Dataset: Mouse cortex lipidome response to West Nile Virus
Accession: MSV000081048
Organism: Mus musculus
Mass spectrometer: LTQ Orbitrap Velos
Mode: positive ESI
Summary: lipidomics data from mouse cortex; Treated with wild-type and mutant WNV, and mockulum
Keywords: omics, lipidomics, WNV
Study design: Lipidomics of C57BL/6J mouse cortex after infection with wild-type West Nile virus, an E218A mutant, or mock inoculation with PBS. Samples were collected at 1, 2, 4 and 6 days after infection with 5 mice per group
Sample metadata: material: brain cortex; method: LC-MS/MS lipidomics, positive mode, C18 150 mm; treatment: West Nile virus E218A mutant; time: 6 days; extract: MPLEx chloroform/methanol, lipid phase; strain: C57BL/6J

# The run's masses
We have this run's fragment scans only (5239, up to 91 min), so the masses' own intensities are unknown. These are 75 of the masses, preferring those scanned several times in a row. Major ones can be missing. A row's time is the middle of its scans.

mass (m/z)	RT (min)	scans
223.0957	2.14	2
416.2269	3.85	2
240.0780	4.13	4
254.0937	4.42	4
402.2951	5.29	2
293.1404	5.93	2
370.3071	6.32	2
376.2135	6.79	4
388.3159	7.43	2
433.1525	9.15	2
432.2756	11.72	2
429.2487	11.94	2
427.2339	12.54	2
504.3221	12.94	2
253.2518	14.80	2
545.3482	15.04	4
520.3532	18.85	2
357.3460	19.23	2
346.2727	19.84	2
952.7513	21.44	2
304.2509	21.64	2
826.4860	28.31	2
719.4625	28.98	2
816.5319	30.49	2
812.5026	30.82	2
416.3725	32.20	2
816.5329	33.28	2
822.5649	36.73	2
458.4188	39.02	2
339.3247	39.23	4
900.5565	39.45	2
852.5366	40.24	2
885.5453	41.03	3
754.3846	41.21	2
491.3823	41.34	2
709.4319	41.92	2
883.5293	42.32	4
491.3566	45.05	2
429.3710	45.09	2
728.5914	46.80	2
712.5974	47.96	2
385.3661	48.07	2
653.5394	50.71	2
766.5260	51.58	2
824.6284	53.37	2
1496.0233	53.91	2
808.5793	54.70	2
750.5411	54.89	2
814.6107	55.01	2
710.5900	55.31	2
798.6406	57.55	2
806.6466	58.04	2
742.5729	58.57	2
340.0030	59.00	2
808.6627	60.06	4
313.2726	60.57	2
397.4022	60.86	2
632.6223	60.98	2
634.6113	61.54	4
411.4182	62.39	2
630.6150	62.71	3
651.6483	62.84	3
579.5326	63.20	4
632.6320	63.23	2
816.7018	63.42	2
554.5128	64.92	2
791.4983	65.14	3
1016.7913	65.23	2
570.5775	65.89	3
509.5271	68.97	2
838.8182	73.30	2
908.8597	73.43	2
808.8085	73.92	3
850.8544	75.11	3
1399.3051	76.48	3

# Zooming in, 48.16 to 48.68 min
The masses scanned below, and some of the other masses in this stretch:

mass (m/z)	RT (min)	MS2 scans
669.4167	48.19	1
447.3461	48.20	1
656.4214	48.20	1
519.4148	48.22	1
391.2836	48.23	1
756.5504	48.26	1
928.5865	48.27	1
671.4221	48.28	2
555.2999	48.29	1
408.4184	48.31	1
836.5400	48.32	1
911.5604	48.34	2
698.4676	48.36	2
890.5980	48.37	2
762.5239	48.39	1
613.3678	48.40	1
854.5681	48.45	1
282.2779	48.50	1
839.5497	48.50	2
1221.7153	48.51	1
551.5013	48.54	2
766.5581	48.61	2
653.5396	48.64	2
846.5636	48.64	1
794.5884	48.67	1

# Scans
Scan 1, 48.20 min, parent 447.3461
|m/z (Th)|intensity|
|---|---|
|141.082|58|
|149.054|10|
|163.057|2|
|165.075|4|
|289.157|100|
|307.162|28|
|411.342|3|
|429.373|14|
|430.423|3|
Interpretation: Best ion formula, uncertain: C28H47O4+. This scan alone may not settle the call. Some main peaks are unassigned, so the spectrum may be mixed.

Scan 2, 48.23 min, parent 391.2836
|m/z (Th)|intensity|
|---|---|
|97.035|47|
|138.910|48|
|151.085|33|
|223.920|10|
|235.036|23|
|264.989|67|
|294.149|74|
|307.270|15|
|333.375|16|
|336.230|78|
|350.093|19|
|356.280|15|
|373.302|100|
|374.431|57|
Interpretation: Best ion formula, uncertain: C24H39O4+. This scan alone may not settle the call. Some main peaks are unassigned, so the spectrum may be mixed.

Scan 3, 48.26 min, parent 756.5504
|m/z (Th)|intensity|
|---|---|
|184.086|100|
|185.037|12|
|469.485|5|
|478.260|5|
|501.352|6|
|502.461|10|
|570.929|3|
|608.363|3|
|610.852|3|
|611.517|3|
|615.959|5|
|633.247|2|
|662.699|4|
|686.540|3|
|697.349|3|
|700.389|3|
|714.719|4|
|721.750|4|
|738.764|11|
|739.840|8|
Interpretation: Likely the lipid PC 34:3 (C42H78NO8P, [M+H]+). Confidence 0.71.
Peak assignments:
- 185.037 C8H10O3P+
- 502.461 C33H60NO2+

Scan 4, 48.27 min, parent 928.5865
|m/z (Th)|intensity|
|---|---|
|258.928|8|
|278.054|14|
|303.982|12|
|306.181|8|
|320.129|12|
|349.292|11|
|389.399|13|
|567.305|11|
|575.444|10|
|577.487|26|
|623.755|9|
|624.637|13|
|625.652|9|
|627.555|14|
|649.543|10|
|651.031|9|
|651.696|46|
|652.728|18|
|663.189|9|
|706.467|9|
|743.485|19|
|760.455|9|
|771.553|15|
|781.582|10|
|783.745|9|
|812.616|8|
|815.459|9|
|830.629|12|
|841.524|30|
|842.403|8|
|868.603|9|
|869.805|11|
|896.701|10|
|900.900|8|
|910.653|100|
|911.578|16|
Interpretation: Best ion formula, uncertain: C49H87NO13P+. Another ion of the same compound would help confirm this.

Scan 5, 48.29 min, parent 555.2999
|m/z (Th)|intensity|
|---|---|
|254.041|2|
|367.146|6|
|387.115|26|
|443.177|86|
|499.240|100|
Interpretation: Ion C36H44O3P+, likely [M+H]+ of C36H43O3P; structure open. Confidence 0.86. Class: Benzene and substituted derivatives.
Peak assignments:
- 367.146 C22H24O3P+
- 387.115 C24H20O3P+
- 443.177 C28H28O3P+
- 499.240 C32H36O3P+

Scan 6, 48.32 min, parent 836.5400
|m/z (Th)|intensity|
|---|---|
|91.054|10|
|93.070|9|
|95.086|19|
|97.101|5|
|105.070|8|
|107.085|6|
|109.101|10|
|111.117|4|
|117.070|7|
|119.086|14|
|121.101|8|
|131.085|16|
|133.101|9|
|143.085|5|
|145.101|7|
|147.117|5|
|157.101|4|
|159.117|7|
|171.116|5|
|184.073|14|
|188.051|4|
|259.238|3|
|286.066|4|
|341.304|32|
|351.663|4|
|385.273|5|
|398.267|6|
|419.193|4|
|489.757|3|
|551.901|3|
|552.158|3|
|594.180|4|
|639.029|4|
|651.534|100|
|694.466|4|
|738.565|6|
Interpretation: Level 3: PS 40:6 | C46H78NO10P | [M+H]+.
Peak assignments:
- 91.054 C7H7+
- 93.070 C7H9+
- 95.086 C7H11+
- 97.101 C7H13+
- 105.070 C8H9+
- 107.085 C8H11+
- 109.101 C8H13+
- 111.117 C8H15+
- 117.070 C9H9+
- 119.086 C9H11+
- 121.101 C9H13+
- 131.085 C10H11+
- 133.101 C10H13+
- 143.085 C11H11+
- 145.101 C11H13+
- 147.117 C11H15+
- 157.101 C12H13+
- 159.117 C12H15+
- 171.116 C13H15+
- 341.304 C21H41O3+
- 385.273 C25H37O3+
- 398.267 C18H41NO6P+
- 694.466 C35H69NO10P+
- 738.565 C46H76NO6+

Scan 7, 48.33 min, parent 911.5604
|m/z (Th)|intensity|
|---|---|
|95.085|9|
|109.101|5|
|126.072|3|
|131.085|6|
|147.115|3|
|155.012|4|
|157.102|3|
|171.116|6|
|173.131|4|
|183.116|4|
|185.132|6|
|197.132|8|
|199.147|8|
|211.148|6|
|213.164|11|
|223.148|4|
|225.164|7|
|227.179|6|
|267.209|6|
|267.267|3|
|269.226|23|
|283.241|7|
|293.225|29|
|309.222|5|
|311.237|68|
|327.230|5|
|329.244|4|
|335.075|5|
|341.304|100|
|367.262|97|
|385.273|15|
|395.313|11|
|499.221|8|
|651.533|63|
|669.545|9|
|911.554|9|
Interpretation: Ion C49H84O13P+, likely [M+H]+ of C49H83O13P; structure open. Confidence 0.93. Class: Glycerophospholipids.
Peak assignments:
- 95.085 C7H11+
- 109.101 C8H13+
- 131.085 C10H11+
- 171.116 C13H15+
- 185.132 C14H17+
- 197.132 C15H17+
- 199.147 C15H19+
- 211.148 C16H19+
- 213.164 C16H21+
- 223.148 C17H19+
- 225.164 C17H21+
- 227.179 C17H23+
- 267.209 C13H32O3P+
- 269.226 C20H29+
- 283.241 C21H31+
- 309.222 C22H29O+
- 311.237 C22H31O+
- 341.304 C21H41O3+
- 367.262 C25H35O2+
- 385.273 C25H37O3+
- 911.554 C49H84O13P+ (precursor)

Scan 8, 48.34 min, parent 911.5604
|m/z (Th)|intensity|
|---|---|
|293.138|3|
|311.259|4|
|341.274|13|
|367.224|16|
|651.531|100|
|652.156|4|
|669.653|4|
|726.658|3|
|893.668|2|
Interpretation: Ion C49H84O13P+, likely [M+H]+ of C49H83O13P; structure open. Confidence 0.71.
Peak assignments:
- 311.259 C19H35O3+
- 367.224 C17H36O6P+
- 651.531 C36H76O7P+

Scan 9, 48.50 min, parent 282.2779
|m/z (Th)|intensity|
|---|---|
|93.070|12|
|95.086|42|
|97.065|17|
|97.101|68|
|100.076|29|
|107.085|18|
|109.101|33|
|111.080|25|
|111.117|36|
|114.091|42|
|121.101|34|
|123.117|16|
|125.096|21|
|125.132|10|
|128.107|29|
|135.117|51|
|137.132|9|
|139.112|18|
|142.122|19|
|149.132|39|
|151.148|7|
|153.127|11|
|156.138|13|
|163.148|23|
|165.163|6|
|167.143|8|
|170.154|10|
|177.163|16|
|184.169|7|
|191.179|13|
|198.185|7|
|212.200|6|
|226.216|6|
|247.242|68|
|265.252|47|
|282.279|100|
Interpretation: Tentatively the lipid FA 18:1 amide (C18H35NO, [M+H]+). Confidence 0.53.
Peak assignments:
- 93.070 C7H9+
- 95.086 C7H11+
- 97.065 C6H9O+
- 97.101 C7H13+
- 100.076 C5H10NO+
- 107.085 C8H11+
- 109.101 C8H13+
- 111.080 C7H11O+
- 111.117 C8H15+
- 114.091 C6H12NO+
- 121.101 C9H13+
- 123.117 C9H15+
- 125.096 C8H13O+
- 125.132 C9H17+
- 128.107 C7H14NO+
- 135.117 C10H15+
- 137.132 C10H17+
- 139.112 C9H15O+
- 142.122 C8H16NO+
- 149.132 C11H17+
- 151.148 C11H19+
- 153.127 C10H17O+
- 156.138 C9H18NO+
- 165.163 C12H21+
- 167.143 C11H19O+
- 170.154 C10H20NO+
- 184.169 C11H22NO+
- 198.185 C12H24NO+
- 212.200 C13H26NO+
- 226.216 C14H28NO+
- 247.242 C18H31+
- 265.252 C18H33O+
- 282.279 C18H36NO+ (precursor)

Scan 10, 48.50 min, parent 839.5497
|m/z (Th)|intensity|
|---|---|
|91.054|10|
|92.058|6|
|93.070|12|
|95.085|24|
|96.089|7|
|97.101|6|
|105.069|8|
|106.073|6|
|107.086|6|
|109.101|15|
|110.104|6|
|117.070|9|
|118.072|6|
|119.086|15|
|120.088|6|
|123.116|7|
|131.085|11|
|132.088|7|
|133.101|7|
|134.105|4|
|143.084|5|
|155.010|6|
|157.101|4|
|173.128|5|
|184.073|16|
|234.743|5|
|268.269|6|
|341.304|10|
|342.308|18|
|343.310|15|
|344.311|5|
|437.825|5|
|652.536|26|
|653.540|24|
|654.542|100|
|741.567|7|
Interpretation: Fragments with one fitting formula: 133.101 C10H13+, 131.085 C10H11+, 123.116 C9H15+, 119.086 C9H11+, 117.070 C9H9+, 109.101 C8H13+, 107.086 C8H11+, 105.069 C8H9+, 97.101 C7H13+, 95.085 C7H11+, 93.070 C7H9+, 91.054 C7H7+. No formula scored well. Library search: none.

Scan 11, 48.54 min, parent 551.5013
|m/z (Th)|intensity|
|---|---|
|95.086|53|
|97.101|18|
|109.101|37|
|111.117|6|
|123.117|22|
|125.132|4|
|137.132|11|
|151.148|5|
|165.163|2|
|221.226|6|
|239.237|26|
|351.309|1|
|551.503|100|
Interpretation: The ion is C35H67O4+. Confidence 1.00. Class: Glycerolipids.
Peak assignments:
- 95.086 C7H11+
- 97.101 C7H13+
- 109.101 C8H13+
- 111.117 C8H15+
- 123.117 C9H15+
- 125.132 C9H17+
- 137.132 C10H17+
- 151.148 C11H19+
- 165.163 C12H21+
- 221.226 C16H29+
- 239.237 C16H31O+
- 551.503 C35H67O4+ (precursor)

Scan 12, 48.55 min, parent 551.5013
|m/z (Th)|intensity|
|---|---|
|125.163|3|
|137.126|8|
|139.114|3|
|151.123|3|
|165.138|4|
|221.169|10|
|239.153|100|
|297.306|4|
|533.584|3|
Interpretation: The ion is C35H67O4+. This scan alone may not settle the call.

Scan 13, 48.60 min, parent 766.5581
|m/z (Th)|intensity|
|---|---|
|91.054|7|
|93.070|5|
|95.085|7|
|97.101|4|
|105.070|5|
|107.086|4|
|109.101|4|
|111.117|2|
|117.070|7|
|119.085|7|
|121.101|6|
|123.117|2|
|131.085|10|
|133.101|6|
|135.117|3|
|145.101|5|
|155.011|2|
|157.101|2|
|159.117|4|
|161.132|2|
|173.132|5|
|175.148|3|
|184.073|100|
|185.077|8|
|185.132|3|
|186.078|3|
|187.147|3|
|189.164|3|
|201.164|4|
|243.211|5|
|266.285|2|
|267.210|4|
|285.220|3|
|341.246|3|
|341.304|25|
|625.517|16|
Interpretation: Best ion formula, uncertain: C40H81NO10P+. Another ion of the same compound would help confirm this. Confidence 0.74.
Peak assignments:
- 91.054 C7H7+
- 93.070 C7H9+
- 95.085 C7H11+
- 105.070 C8H9+
- 109.101 C8H13+
- 117.070 C9H9+
- 119.085 C9H11+
- 121.101 C9H13+
- 131.085 C10H11+
- 133.101 C10H13+
- 145.101 C11H13+
- 173.132 C13H17+
- 184.073 C5H15NO4P+
- 201.164 C15H21+
- 243.211 C18H27+
- 341.304 C21H41O3+
- 625.517 C34H74O7P+

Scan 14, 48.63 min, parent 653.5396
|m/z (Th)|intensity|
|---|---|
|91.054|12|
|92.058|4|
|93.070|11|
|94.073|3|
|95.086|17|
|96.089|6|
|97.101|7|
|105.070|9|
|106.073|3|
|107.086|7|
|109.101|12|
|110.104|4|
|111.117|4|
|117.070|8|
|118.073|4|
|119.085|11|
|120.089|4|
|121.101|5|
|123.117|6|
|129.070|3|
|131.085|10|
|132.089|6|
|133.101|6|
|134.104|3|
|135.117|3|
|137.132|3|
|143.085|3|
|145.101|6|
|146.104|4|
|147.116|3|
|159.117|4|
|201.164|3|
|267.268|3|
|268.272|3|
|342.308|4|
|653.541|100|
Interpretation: Fragments with one fitting formula: 159.117 C12H15+, 147.116 C11H15+, 145.101 C11H13+, 143.085 C11H11+, 137.132 C10H17+, 135.117 C10H15+, 133.101 C10H13+, 131.085 C10H11+, 129.070 C10H9+, 123.117 C9H15+, 121.101 C9H13+, 119.085 C9H11+, 117.070 C9H9+, 111.117 C8H15+, 109.101 C8H13+, 107.086 C8H11+, 105.070 C8H9+, 97.101 C7H13+, 95.086 C7H11+, 93.070 C7H9+, 91.054 C7H7+. Possible markers: 91.054 (benzyl or tropylium). No formula scored well. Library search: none.

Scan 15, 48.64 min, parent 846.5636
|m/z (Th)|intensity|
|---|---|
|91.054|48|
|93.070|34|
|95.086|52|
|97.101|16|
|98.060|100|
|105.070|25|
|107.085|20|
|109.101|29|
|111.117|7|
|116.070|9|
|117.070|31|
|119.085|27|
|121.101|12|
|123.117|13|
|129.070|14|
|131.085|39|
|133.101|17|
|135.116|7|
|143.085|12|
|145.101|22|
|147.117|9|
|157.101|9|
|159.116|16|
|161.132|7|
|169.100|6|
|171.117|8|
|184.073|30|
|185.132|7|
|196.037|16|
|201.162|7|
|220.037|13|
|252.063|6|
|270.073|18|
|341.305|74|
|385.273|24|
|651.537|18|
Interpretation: Fragments with one fitting formula: 171.117 C13H15+, 161.132 C12H17+, 159.116 C12H15+, 157.101 C12H13+, 147.117 C11H15+, 145.101 C11H13+, 143.085 C11H11+, 135.116 C10H15+, 133.101 C10H13+, 131.085 C10H11+, 129.070 C10H9+, 123.117 C9H15+, 121.101 C9H13+, 119.085 C9H11+, 117.070 C9H9+, 116.070 C5H10NO2+, 111.117 C8H15+, 109.101 C8H13+, 107.085 C8H11+, 105.070 C8H9+, 98.060 C5H8NO+, 97.101 C7H13+, 95.086 C7H11+, 93.070 C7H9+, 91.054 C7H7+. Possible markers: 91.054 (benzyl or tropylium). No formula scored well. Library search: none.

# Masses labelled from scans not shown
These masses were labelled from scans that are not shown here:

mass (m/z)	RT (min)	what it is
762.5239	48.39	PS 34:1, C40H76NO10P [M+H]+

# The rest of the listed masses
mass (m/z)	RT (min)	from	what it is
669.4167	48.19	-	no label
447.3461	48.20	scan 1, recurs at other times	tentatively C28H47O4+ (the spectrum may be mixed) (perhaps background, or a peak's tail)
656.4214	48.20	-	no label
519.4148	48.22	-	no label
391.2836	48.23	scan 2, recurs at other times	tentatively C24H39O4+ (the spectrum may be mixed) (perhaps background, or a peak's tail)
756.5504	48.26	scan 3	likely PC 34:3, C42H78NO8P [M+H]+
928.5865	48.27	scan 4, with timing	probably [M+NH4]+ of the molecule that gives 911.5604 (C49H83O13P)
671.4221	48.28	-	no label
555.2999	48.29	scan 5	probably C36H43O3P [M+H]+
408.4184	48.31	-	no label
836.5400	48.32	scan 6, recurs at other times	PS 40:6, C46H78NO10P [M+H]+ (perhaps background, or a peak's tail)
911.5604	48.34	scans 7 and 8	probably C49H83O13P [M+H]+
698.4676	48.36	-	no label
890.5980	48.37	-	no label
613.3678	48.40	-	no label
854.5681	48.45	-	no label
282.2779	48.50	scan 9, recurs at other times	tentatively FA 18:1 amide, C18H35NO [M+H]+, usually a lab contaminant (perhaps background, or a peak's tail)
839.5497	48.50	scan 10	no label
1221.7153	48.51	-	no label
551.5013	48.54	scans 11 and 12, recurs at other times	C35H67O4+ (perhaps background, or a peak's tail)
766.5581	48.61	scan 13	tentatively C40H81NO10P+
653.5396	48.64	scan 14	no label
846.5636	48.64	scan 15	no label
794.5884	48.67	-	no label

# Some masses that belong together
- At 48.34 min, 2 masses probably come from one molecule, C49H83O13P: 911.5604 [M+H]+ and 928.5865 [M+NH4]+.